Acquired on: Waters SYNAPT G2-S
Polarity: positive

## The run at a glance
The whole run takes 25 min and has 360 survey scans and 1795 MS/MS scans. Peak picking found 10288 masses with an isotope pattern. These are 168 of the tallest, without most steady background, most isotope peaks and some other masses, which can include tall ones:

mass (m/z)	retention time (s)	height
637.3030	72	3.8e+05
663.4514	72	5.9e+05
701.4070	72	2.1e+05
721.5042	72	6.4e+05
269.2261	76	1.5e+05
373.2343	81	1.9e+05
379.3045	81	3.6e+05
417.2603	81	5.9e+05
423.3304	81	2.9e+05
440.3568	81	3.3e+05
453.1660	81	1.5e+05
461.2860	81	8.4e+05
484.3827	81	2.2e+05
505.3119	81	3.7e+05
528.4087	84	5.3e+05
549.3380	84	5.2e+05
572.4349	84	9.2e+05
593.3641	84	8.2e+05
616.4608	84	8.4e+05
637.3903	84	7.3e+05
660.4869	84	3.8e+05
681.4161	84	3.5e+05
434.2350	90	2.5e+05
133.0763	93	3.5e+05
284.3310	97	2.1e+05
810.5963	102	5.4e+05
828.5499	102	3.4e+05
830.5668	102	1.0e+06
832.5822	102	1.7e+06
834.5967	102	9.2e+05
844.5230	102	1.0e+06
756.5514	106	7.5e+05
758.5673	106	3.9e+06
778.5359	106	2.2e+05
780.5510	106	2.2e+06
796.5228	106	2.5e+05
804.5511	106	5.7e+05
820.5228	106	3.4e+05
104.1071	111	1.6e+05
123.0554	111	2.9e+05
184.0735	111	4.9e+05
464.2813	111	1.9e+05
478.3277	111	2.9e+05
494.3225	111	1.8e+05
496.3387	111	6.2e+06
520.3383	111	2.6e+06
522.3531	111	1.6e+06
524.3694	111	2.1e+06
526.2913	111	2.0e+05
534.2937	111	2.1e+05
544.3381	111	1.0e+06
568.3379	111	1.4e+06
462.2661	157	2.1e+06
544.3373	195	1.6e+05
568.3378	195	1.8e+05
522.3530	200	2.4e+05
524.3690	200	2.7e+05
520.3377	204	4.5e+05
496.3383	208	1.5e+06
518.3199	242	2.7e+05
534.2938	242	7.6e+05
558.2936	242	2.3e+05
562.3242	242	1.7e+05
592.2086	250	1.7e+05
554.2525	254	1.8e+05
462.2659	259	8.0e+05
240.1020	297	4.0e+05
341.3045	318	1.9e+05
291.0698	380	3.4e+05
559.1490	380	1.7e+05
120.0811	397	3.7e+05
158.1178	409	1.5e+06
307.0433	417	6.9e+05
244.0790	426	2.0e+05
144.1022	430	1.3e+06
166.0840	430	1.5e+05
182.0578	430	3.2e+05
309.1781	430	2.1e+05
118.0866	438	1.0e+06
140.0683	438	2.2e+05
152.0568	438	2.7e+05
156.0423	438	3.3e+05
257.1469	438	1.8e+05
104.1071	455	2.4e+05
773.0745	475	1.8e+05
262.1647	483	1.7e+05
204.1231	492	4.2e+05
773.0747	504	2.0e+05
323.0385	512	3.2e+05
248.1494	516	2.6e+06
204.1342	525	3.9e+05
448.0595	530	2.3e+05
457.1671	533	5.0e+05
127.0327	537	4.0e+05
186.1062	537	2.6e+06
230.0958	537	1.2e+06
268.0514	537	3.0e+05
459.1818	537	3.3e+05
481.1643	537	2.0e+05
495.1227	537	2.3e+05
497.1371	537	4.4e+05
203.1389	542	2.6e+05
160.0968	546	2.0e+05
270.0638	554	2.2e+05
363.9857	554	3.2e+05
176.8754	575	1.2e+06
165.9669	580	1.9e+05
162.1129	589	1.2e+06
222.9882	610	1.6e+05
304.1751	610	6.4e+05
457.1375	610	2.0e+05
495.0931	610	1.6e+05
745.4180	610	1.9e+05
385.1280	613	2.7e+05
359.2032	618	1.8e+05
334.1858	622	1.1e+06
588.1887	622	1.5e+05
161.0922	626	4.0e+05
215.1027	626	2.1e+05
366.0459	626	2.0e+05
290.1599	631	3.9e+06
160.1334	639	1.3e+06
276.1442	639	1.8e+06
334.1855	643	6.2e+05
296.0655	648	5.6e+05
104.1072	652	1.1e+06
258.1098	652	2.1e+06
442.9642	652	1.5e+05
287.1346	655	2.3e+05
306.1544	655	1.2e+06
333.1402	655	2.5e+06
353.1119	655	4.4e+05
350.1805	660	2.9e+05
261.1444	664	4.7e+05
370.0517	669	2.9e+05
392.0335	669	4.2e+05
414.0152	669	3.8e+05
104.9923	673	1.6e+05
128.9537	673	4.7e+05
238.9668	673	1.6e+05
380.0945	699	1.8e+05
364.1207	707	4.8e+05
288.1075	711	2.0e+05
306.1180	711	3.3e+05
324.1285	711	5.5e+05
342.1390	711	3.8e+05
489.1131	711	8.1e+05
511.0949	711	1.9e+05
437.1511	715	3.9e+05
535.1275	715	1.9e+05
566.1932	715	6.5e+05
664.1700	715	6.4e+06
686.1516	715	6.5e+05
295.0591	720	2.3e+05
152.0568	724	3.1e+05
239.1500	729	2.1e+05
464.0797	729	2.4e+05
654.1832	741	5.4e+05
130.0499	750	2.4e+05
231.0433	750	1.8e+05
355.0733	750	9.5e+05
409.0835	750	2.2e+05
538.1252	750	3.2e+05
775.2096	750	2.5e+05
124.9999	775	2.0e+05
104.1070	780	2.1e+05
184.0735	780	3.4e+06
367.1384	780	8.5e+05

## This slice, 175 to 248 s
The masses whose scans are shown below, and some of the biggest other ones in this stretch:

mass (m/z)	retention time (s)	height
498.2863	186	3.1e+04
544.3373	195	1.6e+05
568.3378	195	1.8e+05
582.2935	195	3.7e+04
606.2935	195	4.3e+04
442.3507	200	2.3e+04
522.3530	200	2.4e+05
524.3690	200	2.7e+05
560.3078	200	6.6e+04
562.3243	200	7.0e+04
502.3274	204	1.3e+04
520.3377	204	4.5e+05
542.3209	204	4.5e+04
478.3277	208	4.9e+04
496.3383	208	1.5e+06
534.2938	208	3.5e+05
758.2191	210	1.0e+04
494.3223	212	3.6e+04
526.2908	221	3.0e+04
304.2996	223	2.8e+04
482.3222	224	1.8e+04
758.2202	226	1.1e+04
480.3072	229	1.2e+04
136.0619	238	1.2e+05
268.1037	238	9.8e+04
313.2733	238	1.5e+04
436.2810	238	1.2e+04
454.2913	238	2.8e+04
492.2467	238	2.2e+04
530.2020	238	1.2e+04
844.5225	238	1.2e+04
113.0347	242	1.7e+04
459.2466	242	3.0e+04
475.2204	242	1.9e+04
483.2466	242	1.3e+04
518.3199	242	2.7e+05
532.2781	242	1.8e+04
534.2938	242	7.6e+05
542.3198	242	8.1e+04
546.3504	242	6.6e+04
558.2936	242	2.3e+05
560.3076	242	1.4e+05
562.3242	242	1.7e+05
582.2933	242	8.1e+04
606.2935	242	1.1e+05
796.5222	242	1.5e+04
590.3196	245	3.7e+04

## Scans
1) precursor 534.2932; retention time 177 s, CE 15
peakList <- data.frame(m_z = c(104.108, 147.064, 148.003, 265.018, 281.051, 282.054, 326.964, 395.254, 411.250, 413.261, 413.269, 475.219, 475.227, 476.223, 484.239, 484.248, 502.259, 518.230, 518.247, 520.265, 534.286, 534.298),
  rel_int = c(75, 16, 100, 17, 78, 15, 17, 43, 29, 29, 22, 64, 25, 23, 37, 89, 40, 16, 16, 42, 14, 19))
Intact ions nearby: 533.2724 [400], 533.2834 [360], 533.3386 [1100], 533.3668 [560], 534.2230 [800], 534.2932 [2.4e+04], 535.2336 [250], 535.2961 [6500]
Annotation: Tentative composition C24H50KNO7P+. A better scan would help confirm this.

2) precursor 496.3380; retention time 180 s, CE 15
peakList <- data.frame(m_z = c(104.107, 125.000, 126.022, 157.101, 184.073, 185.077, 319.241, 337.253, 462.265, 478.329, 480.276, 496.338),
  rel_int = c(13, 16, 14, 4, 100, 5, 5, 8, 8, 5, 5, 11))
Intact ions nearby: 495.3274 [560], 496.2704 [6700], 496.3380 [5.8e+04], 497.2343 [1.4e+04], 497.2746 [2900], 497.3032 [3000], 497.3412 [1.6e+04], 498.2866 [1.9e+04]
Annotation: Fragments are those of a lysophosphatidylcholine. Mass fits LPC 16:0, C24H50NO7P, as [M+H]+.
Peaks: m/z 104.107 C5H14NO+; m/z 125.000 C2H6O4P+; m/z 157.101 C12H13+; m/z 184.073 C5H15NO4P+; m/z 319.241 C17H36O3P+; m/z 478.329 C24H49NO6P+; m/z 496.338 precursor

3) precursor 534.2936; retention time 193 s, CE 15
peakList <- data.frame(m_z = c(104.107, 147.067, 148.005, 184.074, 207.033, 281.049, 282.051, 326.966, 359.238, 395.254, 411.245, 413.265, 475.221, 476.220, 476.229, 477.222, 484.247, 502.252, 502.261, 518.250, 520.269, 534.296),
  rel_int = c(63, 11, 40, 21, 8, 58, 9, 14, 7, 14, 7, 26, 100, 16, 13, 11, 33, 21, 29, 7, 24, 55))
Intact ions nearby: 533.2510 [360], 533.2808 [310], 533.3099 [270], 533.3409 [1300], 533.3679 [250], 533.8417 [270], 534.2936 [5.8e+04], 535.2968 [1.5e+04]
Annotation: This mass peaks at the same time as that of scan 2, and the two masses fit one molecule, C24H50NO7P, as [M+H]+ there and [M+K]+ here. Likely the lipid LPC 16:0 (C24H50NO7P, [M+K]+).
Peaks: m/z 104.107 C5H14NO+; m/z 411.245 C21H41KO3P+; m/z 475.221 C21H41KO7P+; m/z 476.220 C20H40KNO7P+; m/z 534.296 precursor

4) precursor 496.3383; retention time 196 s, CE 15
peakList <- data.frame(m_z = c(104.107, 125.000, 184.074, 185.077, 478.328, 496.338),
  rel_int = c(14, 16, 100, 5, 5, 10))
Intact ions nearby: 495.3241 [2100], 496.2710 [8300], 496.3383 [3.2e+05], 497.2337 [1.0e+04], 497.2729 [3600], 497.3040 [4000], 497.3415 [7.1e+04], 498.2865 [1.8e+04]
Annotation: LPC 16:0, C24H50NO7P, [M+H]+; lysophosphatidylcholine by its class-specific fragments.
Peaks: m/z 104.107 C5H14NO+; m/z 125.000 C2H6O4P+; m/z 184.074 C5H15NO4P+; m/z 478.328 C24H49NO6P+; m/z 496.338 precursor

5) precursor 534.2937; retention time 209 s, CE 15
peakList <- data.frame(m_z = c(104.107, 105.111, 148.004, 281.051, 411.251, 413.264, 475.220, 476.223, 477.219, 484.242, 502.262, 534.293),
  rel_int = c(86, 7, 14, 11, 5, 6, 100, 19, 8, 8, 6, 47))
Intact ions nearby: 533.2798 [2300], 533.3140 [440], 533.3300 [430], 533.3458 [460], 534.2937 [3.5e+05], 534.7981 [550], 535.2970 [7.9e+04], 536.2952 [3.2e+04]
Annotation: This mass peaks at the same time as that of scan 2, and together they fit one molecule, C24H50NO7P, as [M+H]+ there and [M+K]+ here. The ion is then C24H50KNO7P+.

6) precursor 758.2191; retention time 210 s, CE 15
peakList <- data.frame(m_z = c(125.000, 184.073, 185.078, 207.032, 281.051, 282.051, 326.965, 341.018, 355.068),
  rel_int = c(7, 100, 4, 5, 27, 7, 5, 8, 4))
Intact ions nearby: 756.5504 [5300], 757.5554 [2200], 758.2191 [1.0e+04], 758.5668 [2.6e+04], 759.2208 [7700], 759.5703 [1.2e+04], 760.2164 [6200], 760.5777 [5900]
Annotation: Likely siloxane background ion. A better scan would help confirm this. The spectrum may be mixed.

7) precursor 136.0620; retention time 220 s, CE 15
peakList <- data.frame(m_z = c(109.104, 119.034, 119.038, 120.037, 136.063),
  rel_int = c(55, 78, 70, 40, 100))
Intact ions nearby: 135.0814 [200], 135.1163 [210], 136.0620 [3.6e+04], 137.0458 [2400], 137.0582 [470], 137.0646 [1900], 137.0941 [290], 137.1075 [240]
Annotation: The ion is C5H6N5+. A better scan would help confirm this.

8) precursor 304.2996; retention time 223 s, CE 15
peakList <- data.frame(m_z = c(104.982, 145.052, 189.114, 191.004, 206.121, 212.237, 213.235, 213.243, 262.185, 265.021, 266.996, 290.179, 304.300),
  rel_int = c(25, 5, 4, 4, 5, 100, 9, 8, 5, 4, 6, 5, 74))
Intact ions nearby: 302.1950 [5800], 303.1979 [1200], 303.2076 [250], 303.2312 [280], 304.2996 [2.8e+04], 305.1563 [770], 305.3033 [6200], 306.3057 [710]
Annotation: Tentatively Benzododecinium, CCCCCCCCCCCC[N+](C)(C)Cc1ccccc1 or a related isomer (C21H38N, [M]+). Class: Benzene and substituted derivatives.
Peaks: m/z 212.237 C14H30N+; m/z 304.300 precursor

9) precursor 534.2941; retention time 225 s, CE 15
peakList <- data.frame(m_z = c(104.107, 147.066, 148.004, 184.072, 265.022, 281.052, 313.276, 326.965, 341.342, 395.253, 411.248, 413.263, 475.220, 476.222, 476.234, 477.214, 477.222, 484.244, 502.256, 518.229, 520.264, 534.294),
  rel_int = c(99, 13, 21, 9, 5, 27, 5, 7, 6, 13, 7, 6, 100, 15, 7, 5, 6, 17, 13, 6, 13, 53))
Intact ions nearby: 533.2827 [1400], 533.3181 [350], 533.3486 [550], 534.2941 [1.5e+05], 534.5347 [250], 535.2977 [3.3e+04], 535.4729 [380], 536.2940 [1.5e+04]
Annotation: The ion is C24H50KNO7P+. This ion alone may not settle the call.

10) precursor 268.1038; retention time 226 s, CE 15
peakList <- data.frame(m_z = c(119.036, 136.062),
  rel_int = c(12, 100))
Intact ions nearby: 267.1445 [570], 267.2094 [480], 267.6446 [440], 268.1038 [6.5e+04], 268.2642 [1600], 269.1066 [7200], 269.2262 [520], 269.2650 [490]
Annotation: [M+H]+ of C10H13N5O4; best candidate, uncertain: Adenosine, Nc1ncnc2c1ncn2C1OC(CO)C(O)C1O.
Structure candidates for C10H13N5O4 [M+H]+, most likely first: 0.65 Adenosine, Nc1ncnc2c1ncn2C1OC(CO)C(O)C1O; 0.35 other
Peaks: m/z 119.036 C5H3N4+; m/z 136.062 C5H6N5+

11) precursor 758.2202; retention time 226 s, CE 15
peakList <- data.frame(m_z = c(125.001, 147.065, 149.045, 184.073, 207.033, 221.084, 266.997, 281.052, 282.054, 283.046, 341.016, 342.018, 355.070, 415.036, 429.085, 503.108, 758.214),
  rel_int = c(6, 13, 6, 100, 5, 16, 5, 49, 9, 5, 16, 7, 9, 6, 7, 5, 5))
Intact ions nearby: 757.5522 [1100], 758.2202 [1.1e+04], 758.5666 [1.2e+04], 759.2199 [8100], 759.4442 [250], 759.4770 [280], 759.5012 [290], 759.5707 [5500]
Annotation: Likely siloxane background ion. The spectrum may be mixed.

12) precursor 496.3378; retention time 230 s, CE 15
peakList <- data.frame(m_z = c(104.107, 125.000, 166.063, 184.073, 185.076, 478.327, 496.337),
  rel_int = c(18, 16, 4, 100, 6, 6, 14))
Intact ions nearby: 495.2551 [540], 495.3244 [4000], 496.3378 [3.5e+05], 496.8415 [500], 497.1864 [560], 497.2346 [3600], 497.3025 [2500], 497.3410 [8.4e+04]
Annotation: Fragments are those of a lysophosphatidylcholine. Mass fits LPC 16:0, C24H50NO7P, as [M+H]+.
Peaks: m/z 104.107 C5H14NO+; m/z 125.000 C2H6O4P+; m/z 166.063 C5H13NO3P+; m/z 184.073 C5H15NO4P+; m/z 478.327 C24H49NO6P+; m/z 496.337 precursor

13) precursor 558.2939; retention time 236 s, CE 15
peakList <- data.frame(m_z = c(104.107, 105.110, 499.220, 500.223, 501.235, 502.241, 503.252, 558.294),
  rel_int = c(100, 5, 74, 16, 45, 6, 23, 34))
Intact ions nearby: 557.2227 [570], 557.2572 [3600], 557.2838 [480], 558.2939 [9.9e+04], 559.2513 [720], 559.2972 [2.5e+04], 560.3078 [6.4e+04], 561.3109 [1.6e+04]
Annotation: Tentatively the lipid LPC 18:2 (C26H50NO7P, [M+K]+).
Peaks: m/z 104.107 C5H14NO+; m/z 499.220 C23H41KO7P+; m/z 503.252 C23H45KO7P+; m/z 558.294 precursor

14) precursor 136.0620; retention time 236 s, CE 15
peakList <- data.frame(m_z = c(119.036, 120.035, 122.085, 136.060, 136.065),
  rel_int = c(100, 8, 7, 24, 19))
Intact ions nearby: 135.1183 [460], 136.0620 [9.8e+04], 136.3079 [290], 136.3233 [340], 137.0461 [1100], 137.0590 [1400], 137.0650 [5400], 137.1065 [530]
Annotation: The ion is C5H6N5+. A better scan would help confirm this.
Peaks: m/z 119.036 C5H3N4+; m/z 136.060 precursor

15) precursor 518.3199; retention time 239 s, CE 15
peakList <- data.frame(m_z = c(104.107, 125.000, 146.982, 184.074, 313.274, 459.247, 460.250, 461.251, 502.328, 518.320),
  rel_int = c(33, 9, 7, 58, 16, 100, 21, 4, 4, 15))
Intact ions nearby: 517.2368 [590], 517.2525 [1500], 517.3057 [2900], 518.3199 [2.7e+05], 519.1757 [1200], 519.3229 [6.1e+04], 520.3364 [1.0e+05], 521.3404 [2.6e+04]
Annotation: Tentatively the lipid LPC 16:0 (C24H50NO7P, [M+Na]+).
Peaks: m/z 104.107 C5H14NO+; m/z 146.982 C2H5NaO4P+; m/z 313.274 C19H37O3+; m/z 459.247 C21H41NaO7P+; m/z 518.320 precursor

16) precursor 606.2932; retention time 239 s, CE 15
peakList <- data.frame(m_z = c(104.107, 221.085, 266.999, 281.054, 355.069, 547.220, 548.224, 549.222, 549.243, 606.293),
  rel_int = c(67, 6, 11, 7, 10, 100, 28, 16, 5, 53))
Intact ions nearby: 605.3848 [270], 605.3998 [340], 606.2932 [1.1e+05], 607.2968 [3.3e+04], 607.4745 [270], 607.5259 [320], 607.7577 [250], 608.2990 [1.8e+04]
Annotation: Likely the lipid LPC 22:6 (C30H50NO7P, [M+K]+).
Peaks: m/z 104.107 C5H14NO+; m/z 355.069 C14H21KO6P+; m/z 547.220 C27H41KO7P+; m/z 606.293 precursor

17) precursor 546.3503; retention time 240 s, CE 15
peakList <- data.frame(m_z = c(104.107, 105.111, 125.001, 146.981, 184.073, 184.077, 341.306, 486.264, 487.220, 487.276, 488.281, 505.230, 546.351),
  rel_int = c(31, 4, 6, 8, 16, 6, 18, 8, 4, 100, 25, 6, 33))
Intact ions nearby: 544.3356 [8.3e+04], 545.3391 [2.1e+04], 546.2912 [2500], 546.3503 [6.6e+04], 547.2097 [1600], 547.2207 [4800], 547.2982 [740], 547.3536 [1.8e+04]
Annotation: Tentative composition C28H53NO7P+. A better scan would help confirm this.

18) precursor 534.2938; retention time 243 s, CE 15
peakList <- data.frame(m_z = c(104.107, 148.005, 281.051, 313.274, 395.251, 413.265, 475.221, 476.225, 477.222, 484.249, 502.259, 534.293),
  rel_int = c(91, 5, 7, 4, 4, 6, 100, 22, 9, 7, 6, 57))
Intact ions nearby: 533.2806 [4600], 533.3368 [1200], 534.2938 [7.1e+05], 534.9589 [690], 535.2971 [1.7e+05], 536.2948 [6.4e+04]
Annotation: Appears at about the same time as scan 15, and the two masses fit one molecule, C24H50NO7P, as [M+Na]+ there and [M+K]+ here. Likely the lipid LPC 16:0 (C24H50NO7P, [M+K]+).
Peaks: m/z 104.107 C5H14NO+; m/z 313.274 C19H37O3+; m/z 475.221 C21H41KO7P+; m/z 534.293 precursor

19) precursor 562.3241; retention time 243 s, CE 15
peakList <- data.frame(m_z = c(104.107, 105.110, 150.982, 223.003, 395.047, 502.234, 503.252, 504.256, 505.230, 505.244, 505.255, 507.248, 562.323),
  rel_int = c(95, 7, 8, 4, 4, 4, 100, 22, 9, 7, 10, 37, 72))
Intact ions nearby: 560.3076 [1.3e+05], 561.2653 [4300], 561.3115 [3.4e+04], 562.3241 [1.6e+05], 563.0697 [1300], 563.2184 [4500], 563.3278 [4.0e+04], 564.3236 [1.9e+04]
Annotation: Losses from the precursor: C3H9N to 503.252. Fragments with one fitting formula: 104.107 C5H14NO+.

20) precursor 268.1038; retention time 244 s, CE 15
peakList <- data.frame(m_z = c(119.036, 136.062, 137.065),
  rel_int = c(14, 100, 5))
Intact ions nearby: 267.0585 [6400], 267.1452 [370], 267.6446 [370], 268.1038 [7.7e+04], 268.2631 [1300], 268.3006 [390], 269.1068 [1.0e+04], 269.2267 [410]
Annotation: [M+H]+ of C10H13N5O4; best candidate, uncertain: Adenosine, Nc1ncnc2c1ncn2C1OC(CO)C(O)C1O.
Structure candidates for C10H13N5O4 [M+H]+, most likely first: 0.65 Adenosine, Nc1ncnc2c1ncn2C1OC(CO)C(O)C1O; 0.35 other
Peaks: m/z 119.036 C5H3N4+; m/z 136.062 C5H6N5+

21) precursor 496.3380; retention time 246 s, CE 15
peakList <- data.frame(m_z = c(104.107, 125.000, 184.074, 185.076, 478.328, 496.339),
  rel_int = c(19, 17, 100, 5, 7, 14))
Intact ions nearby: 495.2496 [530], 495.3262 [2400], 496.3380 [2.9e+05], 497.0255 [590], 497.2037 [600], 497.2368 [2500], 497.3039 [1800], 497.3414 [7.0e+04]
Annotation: LPC 16:0, C24H50NO7P, [M+H]+; lysophosphatidylcholine by its class-specific fragments.
Peaks: m/z 104.107 C5H14NO+; m/z 125.000 C2H6O4P+; m/z 184.074 C5H15NO4P+; m/z 478.328 C24H49NO6P+; m/z 496.339 precursor

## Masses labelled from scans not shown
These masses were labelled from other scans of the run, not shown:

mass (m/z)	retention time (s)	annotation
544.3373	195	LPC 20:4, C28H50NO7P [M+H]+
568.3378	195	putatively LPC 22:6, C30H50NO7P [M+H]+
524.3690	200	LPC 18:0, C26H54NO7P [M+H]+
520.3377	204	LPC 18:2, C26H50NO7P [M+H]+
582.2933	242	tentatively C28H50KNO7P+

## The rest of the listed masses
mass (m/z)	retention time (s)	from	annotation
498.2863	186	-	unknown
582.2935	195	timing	probably [M+K]+ of the molecule that gives 544.3373 (LPC 20:4)
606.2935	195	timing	probably [M+K]+ of the molecule that gives 568.3378 (putatively LPC 22:6)
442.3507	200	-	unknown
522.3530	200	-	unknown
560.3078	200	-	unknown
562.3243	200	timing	probably [M+K]+ of the molecule that gives 524.3690 (LPC 18:0)
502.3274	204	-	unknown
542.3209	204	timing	probably [M+Na]+ of the molecule that gives 520.3377 (LPC 18:2)
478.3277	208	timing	probably [M+H-H2O]+ of the molecule that gives 496.3383 (LPC 16:0)
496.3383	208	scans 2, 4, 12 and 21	LPC 16:0, C24H50NO7P [M+H]+
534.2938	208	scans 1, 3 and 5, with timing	probably [M+K]+ of the molecule that gives 496.3383 (LPC 16:0)
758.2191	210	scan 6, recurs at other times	probably a siloxane background ion (perhaps background, or a peak's tail)
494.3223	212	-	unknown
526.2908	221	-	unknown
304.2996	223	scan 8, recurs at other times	tentatively Benzododecinium or an isomer, C21H38N [M]+, usually a lab contaminant (perhaps background, or a peak's tail)
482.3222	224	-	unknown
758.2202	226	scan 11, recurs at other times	probably a siloxane background ion (perhaps background, or a peak's tail)
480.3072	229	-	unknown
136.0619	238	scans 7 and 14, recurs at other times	probably C5H6N5+ (perhaps background, or a peak's tail)
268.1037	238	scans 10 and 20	tentatively Adenosine, C10H13N5O4 [M+H]+
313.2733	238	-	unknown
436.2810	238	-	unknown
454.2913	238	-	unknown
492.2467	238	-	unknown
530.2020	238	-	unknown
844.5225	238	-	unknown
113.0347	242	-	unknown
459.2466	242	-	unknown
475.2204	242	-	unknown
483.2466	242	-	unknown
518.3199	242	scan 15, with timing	probably [M+Na]+ of the molecule that gives 534.2938 (likely LPC 16:0)
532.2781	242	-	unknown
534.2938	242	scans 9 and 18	likely LPC 16:0, C24H50NO7P [M+K]+
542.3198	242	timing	probably [M+Na]+ of the molecule that gives 558.2936 (tentatively LPC 18:2)
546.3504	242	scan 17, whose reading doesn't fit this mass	unknown
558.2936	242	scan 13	tentatively LPC 18:2, C26H50NO7P [M+K]+
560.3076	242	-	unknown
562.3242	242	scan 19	unknown
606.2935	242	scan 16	likely LPC 22:6, C30H50NO7P [M+K]+
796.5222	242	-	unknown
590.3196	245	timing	probably [M+Na]+ of the molecule that gives 606.2935 (likely LPC 22:6)

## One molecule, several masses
- At 195 s, 2 masses probably come from one molecule, putatively LPC 22:6 (C30H50NO7P): 568.3378 [M+H]+ and 606.2935 [M+K]+.
- At 195 s, 2 masses probably come from one molecule, LPC 20:4 (C28H50NO7P): 544.3373 [M+H]+ and 582.2935 [M+K]+.
- At 200 s, 2 masses probably come from one molecule, LPC 18:0 (C26H54NO7P): 524.3690 [M+H]+ and 562.3243 [M+K]+.
- At 204 s, 2 masses probably come from one molecule, LPC 18:2 (C26H50NO7P): 520.3377 [M+H]+ and 542.3209 [M+Na]+.
- At 208 s, 3 masses probably come from one molecule, LPC 16:0 (C24H50NO7P): 496.3383 [M+H]+, 534.2938 [M+K]+ and 478.3277 [M+H-H2O]+.
- At 242 s, 2 masses probably come from one molecule, likely LPC 16:0 (C24H50NO7P): 534.2938 [M+K]+ and 518.3199 [M+Na]+.
- At 242 s, 2 masses probably come from one molecule, likely LPC 22:6 (C30H50NO7P): 606.2935 [M+K]+ and 590.3196 [M+Na]+.
- At 242 s, 2 masses probably come from one molecule, tentatively LPC 18:2 (C26H50NO7P): 558.2936 [M+K]+ and 542.3198 [M+Na]+.